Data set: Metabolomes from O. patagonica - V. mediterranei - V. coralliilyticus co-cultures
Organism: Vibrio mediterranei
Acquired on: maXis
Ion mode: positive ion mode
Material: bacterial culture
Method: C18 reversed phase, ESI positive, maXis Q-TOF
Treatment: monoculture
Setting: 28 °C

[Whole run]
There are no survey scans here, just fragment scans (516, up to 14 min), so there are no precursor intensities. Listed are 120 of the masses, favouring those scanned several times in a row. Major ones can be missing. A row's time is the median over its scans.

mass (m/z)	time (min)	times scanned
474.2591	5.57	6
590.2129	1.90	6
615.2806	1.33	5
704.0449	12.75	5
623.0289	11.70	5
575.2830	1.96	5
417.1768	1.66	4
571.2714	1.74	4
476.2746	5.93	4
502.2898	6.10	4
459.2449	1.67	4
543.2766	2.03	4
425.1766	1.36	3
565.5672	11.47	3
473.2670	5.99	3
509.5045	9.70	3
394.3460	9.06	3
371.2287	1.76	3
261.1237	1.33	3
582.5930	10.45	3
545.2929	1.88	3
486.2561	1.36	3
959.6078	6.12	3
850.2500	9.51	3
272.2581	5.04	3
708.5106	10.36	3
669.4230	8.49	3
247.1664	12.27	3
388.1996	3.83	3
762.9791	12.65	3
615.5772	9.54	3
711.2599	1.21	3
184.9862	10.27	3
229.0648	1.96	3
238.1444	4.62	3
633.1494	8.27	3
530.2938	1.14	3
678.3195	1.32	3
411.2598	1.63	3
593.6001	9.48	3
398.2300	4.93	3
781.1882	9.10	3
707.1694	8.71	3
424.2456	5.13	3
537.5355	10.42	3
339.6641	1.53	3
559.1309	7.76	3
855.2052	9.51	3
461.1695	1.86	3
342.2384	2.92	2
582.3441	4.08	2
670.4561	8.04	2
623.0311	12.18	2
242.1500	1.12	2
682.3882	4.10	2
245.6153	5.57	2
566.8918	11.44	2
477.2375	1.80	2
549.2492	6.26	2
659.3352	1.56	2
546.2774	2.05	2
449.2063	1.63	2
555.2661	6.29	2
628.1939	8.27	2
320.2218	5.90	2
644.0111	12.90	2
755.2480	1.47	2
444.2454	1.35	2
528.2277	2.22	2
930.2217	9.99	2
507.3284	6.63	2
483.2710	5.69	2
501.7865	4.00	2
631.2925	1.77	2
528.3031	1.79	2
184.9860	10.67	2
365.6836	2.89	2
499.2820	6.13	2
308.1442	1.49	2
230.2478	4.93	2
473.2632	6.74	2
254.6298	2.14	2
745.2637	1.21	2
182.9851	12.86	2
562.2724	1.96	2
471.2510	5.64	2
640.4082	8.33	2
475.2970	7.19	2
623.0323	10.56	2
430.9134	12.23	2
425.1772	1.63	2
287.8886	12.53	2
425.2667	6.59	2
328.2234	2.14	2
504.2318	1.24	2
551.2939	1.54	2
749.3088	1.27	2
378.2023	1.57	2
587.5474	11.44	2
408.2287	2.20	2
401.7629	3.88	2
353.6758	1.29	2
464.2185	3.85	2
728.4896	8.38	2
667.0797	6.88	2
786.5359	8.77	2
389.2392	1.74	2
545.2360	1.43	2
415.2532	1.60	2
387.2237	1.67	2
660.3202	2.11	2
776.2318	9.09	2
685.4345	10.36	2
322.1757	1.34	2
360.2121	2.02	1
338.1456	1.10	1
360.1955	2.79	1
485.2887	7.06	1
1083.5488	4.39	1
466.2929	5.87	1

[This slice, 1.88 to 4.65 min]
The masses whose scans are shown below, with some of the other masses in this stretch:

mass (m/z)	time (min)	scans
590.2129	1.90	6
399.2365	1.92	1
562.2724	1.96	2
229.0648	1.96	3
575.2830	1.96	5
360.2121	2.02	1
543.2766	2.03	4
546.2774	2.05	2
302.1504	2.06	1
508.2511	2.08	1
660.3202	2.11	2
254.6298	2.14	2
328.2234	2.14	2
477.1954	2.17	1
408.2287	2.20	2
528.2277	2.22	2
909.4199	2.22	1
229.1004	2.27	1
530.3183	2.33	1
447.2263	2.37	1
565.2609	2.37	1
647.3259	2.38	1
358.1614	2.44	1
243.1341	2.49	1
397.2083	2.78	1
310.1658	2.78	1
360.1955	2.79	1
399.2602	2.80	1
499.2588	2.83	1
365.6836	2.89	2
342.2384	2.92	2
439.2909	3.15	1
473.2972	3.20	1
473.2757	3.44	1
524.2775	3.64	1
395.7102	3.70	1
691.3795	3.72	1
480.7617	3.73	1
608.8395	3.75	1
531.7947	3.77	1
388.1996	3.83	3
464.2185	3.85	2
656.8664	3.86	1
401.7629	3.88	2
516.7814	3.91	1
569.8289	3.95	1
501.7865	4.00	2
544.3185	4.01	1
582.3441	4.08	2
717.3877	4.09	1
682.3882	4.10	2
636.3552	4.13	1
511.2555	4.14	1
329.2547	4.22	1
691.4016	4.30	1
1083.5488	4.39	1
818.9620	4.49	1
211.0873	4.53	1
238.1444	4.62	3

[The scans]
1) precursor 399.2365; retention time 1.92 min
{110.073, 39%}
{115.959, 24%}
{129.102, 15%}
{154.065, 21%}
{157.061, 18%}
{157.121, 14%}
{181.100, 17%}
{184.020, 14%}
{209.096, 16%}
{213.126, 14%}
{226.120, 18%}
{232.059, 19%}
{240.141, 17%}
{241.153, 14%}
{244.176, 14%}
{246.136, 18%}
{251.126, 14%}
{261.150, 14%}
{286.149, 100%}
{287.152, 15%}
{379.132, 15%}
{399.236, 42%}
Ranked ion formulas (unconfirmed): C22H31N4O3+, score 0.16. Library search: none.

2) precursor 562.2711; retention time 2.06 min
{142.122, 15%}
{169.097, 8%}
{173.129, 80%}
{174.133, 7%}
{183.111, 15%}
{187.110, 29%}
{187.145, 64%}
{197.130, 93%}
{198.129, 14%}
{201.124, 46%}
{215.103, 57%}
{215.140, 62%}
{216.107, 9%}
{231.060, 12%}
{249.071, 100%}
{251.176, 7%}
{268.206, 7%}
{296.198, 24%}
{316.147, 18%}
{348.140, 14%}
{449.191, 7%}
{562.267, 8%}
Ion C23H40N5O11+, likely [M+H]+ of C23H39N5O11; structure open. Class: Carboxylic acids and derivatives.
Peak assignments: 562.267: precursor; 348.140: C13H22N3O8+; 316.147: C8H22N5O8+; 268.206: C19H26N+; 251.176: C14H23N2O2+; 215.140: C10H19N2O3+; 215.103: C9H15N2O4+; 201.124: C9H17N2O3+; 198.129: C14H16N+; 197.130: C10H17N2O2+; 187.145: C9H19N2O2+; 173.129: C8H17N2O2+; 169.097: C8H13N2O2+; 142.122: C8H16NO+

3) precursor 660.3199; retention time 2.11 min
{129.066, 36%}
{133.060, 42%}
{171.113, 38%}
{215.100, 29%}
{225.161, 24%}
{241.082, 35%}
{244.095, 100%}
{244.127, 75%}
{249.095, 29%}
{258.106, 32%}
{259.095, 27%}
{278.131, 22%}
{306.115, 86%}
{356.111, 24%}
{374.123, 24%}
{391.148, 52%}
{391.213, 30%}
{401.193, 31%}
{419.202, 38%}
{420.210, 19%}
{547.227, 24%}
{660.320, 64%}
Ion C27H46N7O12+, likely [M+H]+ of C27H45N7O12; structure open.
Peak assignments: 660.320: precursor; 547.227: C22H35N4O12+; 374.123: C14H20N3O9+; 225.161: C12H21N2O2+; 215.100: C4H15N4O6+; 171.113: C8H15N2O2+; 129.066: C5H9N2O2+

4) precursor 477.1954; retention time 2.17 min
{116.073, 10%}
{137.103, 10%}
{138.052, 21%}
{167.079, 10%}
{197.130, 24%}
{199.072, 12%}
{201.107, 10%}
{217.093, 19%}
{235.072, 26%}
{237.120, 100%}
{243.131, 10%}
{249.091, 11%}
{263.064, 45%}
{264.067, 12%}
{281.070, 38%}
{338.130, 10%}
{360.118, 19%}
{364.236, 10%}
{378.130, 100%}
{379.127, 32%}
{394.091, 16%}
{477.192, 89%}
Ion formula probably C20H30N4NaO8+. This ion alone may not settle the call.
Peak assignments: 477.192: precursor; 338.130: C13H21N3NaO6+; 281.070: C5H14N4NaO8+; 249.091: C17H13O2+; 217.093: C7H13N4O4+; 167.079: C6H12N2NaO2+

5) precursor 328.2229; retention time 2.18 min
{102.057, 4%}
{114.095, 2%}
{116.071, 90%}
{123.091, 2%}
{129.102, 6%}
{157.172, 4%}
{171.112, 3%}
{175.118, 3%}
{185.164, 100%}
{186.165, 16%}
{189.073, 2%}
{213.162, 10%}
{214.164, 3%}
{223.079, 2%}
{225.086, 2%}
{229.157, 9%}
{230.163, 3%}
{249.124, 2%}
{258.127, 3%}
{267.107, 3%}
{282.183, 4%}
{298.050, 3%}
Ion C16H30N3O4+, likely [M+H]+ of C16H29N3O4; structure open. Class: Carboxylic acids and derivatives.
Candidates for C16H29N3O4 [M+H]+, with the chance of each: 0.11 Val-Leu-Pro, CC(C)CC(NC(=O)C(N)C(C)C)C(=O)N1CCCC1C(=O)O; 0.10 Val-Ile-Pro, CCC(C)C(NC(=O)C(N)C(C)C)C(=O)N1CCCC1C(=O)O; 0.05 Ile-Val-Pro, CCC(C)C(N)C(=O)NC(C(=O)N1CCCC1C(=O)O)C(C)C; 0.74 not listed
Peak assignments: 185.164: C10H21N2O+; 129.102: C6H13N2O+; 116.071: C5H10NO2+

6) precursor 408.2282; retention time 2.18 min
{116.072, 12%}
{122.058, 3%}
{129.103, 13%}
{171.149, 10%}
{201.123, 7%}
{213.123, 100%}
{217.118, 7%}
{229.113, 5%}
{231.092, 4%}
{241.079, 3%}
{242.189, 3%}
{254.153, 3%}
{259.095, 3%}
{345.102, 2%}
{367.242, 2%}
Small ions: 129.103 C6H13N2O+, 116.072 C5H10NO2+. No confident formula. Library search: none.

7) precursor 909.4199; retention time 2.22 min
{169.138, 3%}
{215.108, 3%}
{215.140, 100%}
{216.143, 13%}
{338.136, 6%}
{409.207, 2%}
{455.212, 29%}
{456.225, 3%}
Composition C40H61N8O16+; not identified further.
Candidates for C20H30N4O8 [2M+H]+, with the chance of each: 0.21 CC(C)C(NC(=O)C1CCCN1C(=O)C(CCC(=O)O)NC(=O)C1CCC(=O)N1)C(=O)O (in silico); 0.79 not listed
Peak assignments: 215.140: C10H19N2O3+

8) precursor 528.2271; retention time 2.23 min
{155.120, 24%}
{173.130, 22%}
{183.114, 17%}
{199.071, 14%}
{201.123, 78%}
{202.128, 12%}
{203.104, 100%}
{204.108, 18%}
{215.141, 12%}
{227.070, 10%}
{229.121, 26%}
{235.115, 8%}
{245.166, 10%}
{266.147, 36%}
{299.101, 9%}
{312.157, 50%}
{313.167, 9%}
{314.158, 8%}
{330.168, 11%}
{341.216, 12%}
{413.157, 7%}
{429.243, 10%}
No confident formula. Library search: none.

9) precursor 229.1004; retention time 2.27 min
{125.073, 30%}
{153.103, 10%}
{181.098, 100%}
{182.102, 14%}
[M+H]+ of C10H16N2O2S; a weak lead is cyclo(methionylpropyl), CSCCC1NC(=O)C2CCCN2C1=O or something close to it.
Peak assignments: 181.098: C9H13N2O2+ (loss of CH4S); 153.103: C8H13N2O+ (loss of C2H4OS)

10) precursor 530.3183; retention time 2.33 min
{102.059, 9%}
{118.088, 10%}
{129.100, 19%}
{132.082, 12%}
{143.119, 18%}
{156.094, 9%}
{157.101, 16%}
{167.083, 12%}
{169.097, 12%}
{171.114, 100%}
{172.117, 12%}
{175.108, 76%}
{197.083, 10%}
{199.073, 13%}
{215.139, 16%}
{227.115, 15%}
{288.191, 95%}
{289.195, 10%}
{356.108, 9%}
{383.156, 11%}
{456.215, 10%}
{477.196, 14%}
Small ions: 157.101 C12H13+, 132.082 C9H10N+, 118.088 C5H12NO2+. No confident formula. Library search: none.

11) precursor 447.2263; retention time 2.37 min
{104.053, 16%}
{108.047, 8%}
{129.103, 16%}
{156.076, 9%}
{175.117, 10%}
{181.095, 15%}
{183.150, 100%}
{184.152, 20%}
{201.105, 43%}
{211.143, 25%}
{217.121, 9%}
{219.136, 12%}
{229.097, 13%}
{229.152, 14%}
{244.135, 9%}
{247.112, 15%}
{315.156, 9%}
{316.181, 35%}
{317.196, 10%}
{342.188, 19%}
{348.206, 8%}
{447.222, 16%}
Ion formula probably C19H35N4O6S+.
Peak assignments: 247.112: C10H19N2O3S+; 219.136: C9H19N2O4+; 211.143: C11H19N2O2+; 201.105: C9H17N2OS+; 183.150: C10H19N2O+; 175.117: C9H19OS+; 156.076: C6H10N3O2+; 129.103: C6H13N2O+; 108.047: C3H10NOS+; 104.053: C4H10NS+

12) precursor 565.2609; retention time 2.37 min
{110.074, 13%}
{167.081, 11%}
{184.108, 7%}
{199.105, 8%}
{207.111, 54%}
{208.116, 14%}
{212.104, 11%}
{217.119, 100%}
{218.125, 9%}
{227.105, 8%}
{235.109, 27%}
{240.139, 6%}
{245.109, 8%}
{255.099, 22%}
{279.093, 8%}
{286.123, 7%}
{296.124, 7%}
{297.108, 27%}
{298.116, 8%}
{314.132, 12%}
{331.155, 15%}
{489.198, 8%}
Ion C25H37N6O9+, likely [M+H]+ of C25H36N6O9; structure open. Class: Polypeptides. This scan alone may not settle the call.
Candidates for C25H36N6O9 [M+H]+, with the chance of each: 0.18 CC(O)C(NC(=O)C1CCCN1C(=O)C(CC(N)=O)NC(=O)C(Cc1ccccc1)NC(=O)C(N)CO)C(=O)O (in silico); 0.82 not listed
Peak assignments: 489.198: C23H29N4O8+ (loss of C2H8N2O); 314.132: C8H20N5O8+; 296.124: C13H18N3O5+; 240.139: C16H18NO+; 235.109: C12H15N2O3+; 218.125: C7H16N5O3+; 212.104: C9H14N3O3+; 199.105: C4H15N4O5+; 184.108: C8H14N3O2+; 167.081: C8H11N2O2+

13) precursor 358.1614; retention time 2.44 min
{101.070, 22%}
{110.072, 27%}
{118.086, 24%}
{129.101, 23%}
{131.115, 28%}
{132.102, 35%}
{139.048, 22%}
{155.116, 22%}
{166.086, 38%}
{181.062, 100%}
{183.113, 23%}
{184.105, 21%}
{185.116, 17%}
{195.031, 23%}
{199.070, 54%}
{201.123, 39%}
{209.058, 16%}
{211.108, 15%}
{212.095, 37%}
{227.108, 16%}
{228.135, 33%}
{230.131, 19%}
Small ions: 118.086 C5H12NO2+, 101.070 C4H9N2O+. Ranked ion formulas (unconfirmed): C16H20N7O3+, score 0.11. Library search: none.

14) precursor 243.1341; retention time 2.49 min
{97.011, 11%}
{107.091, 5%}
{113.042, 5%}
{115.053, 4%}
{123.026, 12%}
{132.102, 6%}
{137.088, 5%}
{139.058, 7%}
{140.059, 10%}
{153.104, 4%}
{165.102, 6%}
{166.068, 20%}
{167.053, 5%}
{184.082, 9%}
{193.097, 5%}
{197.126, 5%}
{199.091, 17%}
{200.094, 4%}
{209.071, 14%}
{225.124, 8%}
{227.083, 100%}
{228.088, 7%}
Ion formula probably C11H19N2O4+. This spectrum alone may not be enough to confirm it. Much of the strong signal is not assigned to this ion.

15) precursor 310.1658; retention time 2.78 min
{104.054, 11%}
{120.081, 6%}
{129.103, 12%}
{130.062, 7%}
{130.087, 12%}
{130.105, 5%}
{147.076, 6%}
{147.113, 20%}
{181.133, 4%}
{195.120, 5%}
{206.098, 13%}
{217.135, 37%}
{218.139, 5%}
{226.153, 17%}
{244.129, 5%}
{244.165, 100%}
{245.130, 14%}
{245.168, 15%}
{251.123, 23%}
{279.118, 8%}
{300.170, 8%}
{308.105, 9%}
Small ions: 147.076 C5H11N2O3+, 120.081 C8H10N+. No confident formula. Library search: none.

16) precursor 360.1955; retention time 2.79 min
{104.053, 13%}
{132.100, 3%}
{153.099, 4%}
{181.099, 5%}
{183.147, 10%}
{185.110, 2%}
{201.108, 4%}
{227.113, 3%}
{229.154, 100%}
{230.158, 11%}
Ion C16H30N3O4S+, likely [M+H]+ of C16H29N3O4S; structure open.
Candidates for C16H29N3O4S [M+H]+, with the chance of each: 0.26 Met-Pro-Ile, CCC(C)C(NC(=O)C1CCCN1C(=O)C(N)CCSC)C(=O)O; 0.21 Met-Pro-Leu, CSCCC(N)C(=O)N1CCCC1C(=O)NC(CC(C)C)C(=O)O; 0.53 not listed
Peak assignments: 229.154: C11H21N2O3+; 104.053: C4H10NS+

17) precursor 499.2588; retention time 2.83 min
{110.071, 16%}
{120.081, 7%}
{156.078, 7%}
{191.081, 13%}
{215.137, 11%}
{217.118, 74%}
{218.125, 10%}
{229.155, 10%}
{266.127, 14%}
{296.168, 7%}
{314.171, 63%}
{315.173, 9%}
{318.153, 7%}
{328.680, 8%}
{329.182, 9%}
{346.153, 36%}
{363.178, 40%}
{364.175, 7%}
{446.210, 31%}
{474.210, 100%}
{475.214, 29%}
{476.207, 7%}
Small ions: 120.081 C8H10N+. No confident formula. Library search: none.

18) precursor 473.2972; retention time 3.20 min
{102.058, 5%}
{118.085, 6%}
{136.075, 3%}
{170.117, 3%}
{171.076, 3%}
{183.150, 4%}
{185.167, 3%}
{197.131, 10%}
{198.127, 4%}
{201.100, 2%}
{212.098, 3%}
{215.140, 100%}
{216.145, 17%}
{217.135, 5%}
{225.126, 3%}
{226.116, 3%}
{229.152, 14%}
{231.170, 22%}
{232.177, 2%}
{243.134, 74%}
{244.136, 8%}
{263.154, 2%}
Composition C22H41N4O7+; not identified further.
Peak assignments: 243.134: C11H19N2O4+; 231.170: C11H23N2O3+; 217.135: C13H17N2O+; 215.140: C10H19N2O3+; 197.131: C15H17+; 118.085: C5H12NO2+

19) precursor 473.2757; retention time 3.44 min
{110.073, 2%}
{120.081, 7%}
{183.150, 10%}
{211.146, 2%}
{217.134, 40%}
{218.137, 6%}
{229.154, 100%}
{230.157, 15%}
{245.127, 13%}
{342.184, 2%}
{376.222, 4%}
Ion C25H37N4O5+, likely [M+H]+ of C25H36N4O5; structure open. Class: Polypeptides.
Candidates for C25H36N4O5 [M+H]+, with the chance of each: 0.19 CCC(C)C(NC(=O)C1CCCN1C(=O)C(Cc1ccccc1)NC(=O)C1CCCN1)C(=O)O (in silico); 0.03 CC(C)CC(NC(=O)C1CCCN1C(=O)C(Cc1ccccc1)NC(=O)C1CCCN1)C(=O)O (in silico); 0.78 not listed
Peak assignments: 376.222: C20H30N3O4+ (loss of C5H7NO); 245.127: C14H17N2O2+; 229.154: C11H21N2O3+; 217.134: C13H17N2O+; 183.150: C10H19N2O+; 120.081: C8H10N+

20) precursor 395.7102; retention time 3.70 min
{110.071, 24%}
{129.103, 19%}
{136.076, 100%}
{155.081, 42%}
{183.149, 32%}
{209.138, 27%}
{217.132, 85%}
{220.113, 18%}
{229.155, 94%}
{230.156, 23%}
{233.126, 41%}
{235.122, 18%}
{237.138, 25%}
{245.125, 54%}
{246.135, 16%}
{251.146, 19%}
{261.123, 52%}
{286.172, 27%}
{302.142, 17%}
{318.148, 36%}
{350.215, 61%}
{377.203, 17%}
Small ions: 129.103 C6H13N2O+. No confident formula. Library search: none.

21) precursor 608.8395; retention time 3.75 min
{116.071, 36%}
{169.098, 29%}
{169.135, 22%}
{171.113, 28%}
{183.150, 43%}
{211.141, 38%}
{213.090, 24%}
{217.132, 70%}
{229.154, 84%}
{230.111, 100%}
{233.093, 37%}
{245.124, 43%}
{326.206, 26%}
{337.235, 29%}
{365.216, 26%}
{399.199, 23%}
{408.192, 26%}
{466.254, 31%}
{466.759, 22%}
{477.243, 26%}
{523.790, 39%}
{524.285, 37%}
Small ions: 169.135 C9H17N2O+, 116.071 C5H10NO2+. No confident formula. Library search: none.

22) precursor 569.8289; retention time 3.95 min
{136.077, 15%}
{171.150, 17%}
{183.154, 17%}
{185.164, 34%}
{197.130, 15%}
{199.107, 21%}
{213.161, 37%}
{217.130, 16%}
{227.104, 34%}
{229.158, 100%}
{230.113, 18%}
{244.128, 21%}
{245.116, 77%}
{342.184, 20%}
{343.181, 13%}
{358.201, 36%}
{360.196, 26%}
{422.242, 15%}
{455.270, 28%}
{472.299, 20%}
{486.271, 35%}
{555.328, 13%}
Small ions: 136.077 C8H10NO+. Commonly read as 136.077 (tyrosine immonium), though other structures fit. No confident formula. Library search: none.

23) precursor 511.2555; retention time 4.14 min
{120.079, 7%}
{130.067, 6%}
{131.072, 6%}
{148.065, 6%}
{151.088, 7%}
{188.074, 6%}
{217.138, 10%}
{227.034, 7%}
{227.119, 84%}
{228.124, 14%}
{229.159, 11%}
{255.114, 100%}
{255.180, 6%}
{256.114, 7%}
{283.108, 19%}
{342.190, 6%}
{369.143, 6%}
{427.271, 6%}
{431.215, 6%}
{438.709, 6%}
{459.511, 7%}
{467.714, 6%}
Ion C27H35N4O6+, likely [M+H]+ of C27H34N4O6; structure open. This scan alone may not settle the call.
Peak assignments: 431.215: C23H31N2O6+ (loss of C4H4N2); 427.271: C24H35N4O3+ (loss of C3O3); 369.143: C20H21N2O5+; 342.190: C17H28NO6+; 283.108: C16H15N2O3+; 256.114: C19H14N+; 255.180: C12H23N4O2+; 255.114: C15H15N2O2+; 229.159: C16H21O+; 227.119: C14H15N2O+; 151.088: C8H11N2O+

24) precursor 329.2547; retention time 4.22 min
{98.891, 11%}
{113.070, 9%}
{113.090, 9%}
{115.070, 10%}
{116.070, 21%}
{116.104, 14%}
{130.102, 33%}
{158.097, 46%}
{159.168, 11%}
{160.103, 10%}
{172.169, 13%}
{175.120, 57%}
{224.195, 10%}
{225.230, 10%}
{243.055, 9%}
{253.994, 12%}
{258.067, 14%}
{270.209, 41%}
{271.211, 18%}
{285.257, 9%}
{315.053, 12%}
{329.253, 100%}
Ion C16H33N4O3+, likely [M+H]+ of C16H32N4O3; structure open.

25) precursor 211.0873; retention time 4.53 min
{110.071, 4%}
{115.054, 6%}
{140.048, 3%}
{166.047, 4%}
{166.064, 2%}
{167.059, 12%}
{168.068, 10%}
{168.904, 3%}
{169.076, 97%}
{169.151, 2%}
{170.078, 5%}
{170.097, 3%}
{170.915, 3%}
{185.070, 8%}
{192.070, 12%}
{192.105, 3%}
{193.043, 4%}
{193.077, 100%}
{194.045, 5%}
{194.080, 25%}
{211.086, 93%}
Formula C13H10N2O, ion [M+H]+. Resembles 1-acetyl beta carboline (CC(=O)c1nccc2c1[nH]c1ccccc12) but not peak for peak; possibly an isomer. Belongs to Alkaloids and derivatives > Harmala alkaloids.
Peak assignments: 211.086: precursor; 193.077: C13H9N2+ (loss of H2O); 185.070: C11H9N2O+ (loss of C2H2); 169.076: C11H9N2+ (loss of C2H2O); 166.064: C12H8N+ (loss of CH3NO)

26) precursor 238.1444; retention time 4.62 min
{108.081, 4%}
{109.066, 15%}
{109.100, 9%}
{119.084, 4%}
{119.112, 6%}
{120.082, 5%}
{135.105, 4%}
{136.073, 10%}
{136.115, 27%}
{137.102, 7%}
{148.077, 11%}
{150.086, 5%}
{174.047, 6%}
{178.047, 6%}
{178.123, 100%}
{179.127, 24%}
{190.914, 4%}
Ion C13H20NO3+, likely [M+H]+ of C13H19NO3; structure open. This scan alone may not settle the call.
Peak assignments: 178.123: C11H16NO+ (loss of C2H4O2); 148.077: C9H10NO+ (loss of C4H10O2); 109.100: C8H13+; 109.066: C7H9O+

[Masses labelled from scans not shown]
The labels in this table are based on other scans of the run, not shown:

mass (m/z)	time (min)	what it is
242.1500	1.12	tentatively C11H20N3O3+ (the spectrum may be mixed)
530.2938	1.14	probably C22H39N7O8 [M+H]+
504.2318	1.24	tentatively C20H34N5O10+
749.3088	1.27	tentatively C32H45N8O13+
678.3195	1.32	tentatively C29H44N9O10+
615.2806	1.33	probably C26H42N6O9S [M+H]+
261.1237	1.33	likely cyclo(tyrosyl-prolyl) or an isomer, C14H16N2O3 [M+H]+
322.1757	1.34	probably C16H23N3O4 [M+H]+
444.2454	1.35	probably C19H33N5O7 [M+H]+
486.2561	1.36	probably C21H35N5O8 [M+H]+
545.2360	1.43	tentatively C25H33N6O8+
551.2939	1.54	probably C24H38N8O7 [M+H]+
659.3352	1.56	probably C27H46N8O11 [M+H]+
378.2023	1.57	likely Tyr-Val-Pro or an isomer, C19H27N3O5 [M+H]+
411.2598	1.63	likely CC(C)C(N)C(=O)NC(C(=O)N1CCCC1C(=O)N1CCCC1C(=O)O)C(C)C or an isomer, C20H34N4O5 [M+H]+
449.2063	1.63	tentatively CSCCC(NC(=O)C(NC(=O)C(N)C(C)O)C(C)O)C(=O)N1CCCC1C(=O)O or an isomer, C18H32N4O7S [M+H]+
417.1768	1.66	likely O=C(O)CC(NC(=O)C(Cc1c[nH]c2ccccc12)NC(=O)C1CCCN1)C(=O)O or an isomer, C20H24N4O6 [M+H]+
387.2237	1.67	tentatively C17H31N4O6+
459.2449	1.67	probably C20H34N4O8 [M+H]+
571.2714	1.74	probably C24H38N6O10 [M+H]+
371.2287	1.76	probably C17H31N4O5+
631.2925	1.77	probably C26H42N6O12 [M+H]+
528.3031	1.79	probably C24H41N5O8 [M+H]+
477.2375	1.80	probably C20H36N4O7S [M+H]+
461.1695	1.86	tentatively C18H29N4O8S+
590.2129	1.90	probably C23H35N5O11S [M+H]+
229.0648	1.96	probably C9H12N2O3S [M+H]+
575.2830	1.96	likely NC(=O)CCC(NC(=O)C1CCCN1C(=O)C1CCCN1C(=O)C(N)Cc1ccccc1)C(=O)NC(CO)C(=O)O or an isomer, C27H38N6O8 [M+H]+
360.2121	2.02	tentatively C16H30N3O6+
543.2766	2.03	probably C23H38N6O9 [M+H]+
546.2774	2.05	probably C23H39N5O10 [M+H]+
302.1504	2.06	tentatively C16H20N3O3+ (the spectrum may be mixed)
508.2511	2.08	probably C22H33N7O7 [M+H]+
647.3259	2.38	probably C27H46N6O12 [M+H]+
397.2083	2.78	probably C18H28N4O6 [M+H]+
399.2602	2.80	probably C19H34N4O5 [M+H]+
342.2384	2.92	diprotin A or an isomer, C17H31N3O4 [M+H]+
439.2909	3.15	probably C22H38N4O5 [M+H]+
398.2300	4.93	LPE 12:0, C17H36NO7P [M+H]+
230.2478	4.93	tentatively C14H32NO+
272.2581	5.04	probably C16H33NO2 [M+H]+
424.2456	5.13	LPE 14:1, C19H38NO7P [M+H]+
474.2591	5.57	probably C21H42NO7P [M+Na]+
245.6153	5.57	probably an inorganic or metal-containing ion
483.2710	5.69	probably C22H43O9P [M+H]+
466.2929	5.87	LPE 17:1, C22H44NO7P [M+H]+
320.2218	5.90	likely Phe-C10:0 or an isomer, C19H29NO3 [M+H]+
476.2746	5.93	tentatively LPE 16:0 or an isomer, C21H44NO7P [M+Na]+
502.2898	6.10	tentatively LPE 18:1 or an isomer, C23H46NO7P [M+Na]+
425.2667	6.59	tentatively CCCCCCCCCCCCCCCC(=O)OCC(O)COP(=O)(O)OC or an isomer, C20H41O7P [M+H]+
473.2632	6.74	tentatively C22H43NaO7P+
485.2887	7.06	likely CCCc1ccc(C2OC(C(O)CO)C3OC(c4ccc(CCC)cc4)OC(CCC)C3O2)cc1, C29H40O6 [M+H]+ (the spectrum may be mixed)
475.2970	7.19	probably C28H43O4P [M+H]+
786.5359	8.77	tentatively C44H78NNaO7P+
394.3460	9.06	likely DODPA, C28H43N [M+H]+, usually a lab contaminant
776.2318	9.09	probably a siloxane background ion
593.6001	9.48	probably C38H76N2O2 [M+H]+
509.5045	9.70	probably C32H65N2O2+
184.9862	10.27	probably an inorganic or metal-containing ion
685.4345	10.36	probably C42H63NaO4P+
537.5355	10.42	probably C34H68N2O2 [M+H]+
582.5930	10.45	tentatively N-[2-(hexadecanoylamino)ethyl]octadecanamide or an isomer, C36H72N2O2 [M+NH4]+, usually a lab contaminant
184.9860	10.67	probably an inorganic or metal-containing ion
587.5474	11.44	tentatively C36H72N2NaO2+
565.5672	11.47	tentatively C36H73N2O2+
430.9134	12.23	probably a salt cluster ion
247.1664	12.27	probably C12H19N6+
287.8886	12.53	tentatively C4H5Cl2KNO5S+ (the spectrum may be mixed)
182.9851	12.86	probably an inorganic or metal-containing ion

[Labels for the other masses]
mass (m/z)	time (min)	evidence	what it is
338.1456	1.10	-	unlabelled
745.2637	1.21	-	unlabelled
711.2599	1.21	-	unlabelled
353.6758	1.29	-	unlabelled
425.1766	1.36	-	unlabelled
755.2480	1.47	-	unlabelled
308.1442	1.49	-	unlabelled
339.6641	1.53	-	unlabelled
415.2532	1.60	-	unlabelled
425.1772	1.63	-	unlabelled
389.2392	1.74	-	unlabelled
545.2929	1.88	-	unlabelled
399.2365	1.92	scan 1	unlabelled
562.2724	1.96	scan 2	probably C23H39N5O11 [M+H]+
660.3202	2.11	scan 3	probably C27H45N7O12 [M+H]+
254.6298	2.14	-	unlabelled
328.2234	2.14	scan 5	probably C16H29N3O4 [M+H]+
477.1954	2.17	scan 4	tentatively C20H30N4NaO8+
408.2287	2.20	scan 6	unlabelled
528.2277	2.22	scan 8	unlabelled
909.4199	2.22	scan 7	C40H61N8O16+
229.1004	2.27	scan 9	tentatively cyclo(methionylpropyl) or an isomer, C10H16N2O2S [M+H]+
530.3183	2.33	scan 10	unlabelled
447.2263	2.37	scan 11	tentatively C19H35N4O6S+
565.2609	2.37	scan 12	probably C25H36N6O9 [M+H]+
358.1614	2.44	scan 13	unlabelled
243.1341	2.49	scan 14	tentatively C11H19N2O4+ (the spectrum may be mixed)
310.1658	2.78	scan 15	unlabelled
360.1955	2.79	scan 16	probably C16H29N3O4S [M+H]+
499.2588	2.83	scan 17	unlabelled
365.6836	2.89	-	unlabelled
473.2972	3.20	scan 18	C22H41N4O7+
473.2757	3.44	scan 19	probably C25H36N4O5 [M+H]+
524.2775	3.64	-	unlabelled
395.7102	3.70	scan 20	unlabelled
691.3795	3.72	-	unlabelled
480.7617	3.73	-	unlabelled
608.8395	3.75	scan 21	unlabelled
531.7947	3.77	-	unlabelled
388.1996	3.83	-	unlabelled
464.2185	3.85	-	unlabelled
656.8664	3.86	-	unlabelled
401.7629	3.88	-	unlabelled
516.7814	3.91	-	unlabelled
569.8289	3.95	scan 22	unlabelled
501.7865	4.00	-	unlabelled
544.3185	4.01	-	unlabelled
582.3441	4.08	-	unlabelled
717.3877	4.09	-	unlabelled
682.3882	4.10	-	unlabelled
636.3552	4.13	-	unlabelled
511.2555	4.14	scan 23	probably C27H34N4O6 [M+H]+
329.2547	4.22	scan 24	probably C16H32N4O3 [M+H]+
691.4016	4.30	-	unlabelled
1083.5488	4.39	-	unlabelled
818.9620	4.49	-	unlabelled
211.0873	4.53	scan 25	tentatively 1-acetyl beta carboline or an isomer, C13H10N2O [M+H]+
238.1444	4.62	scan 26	probably C13H19NO3 [M+H]+
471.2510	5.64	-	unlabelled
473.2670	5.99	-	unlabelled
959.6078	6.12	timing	probably [2M+H]+ of the molecule that gives 502.2898 (tentatively LPE 18:1 or an isomer)
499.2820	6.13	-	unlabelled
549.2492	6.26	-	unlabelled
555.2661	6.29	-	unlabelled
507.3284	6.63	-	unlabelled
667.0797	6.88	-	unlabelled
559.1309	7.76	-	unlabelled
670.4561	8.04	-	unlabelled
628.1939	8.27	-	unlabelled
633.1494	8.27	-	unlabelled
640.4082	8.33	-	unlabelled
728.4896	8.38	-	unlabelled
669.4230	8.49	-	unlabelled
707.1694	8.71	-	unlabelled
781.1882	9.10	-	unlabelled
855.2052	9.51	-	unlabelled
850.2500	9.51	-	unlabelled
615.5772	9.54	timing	probably [M+Na]+ of the molecule that gives 593.6001 (C38H76N2O2)
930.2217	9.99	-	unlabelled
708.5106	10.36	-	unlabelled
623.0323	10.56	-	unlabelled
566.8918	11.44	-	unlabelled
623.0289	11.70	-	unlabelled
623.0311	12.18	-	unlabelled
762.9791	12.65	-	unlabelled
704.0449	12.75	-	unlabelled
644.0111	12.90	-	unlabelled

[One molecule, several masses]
- At 6.10 min, 2 masses probably come from one molecule, tentatively LPE 18:1 or an isomer (C23H46NO7P): 502.2898 [M+Na]+ and 959.6078 [2M+H]+.
- At 9.48 min, 2 masses probably come from one molecule, C38H76N2O2: 593.6001 [M+H]+ and 615.5772 [M+Na]+.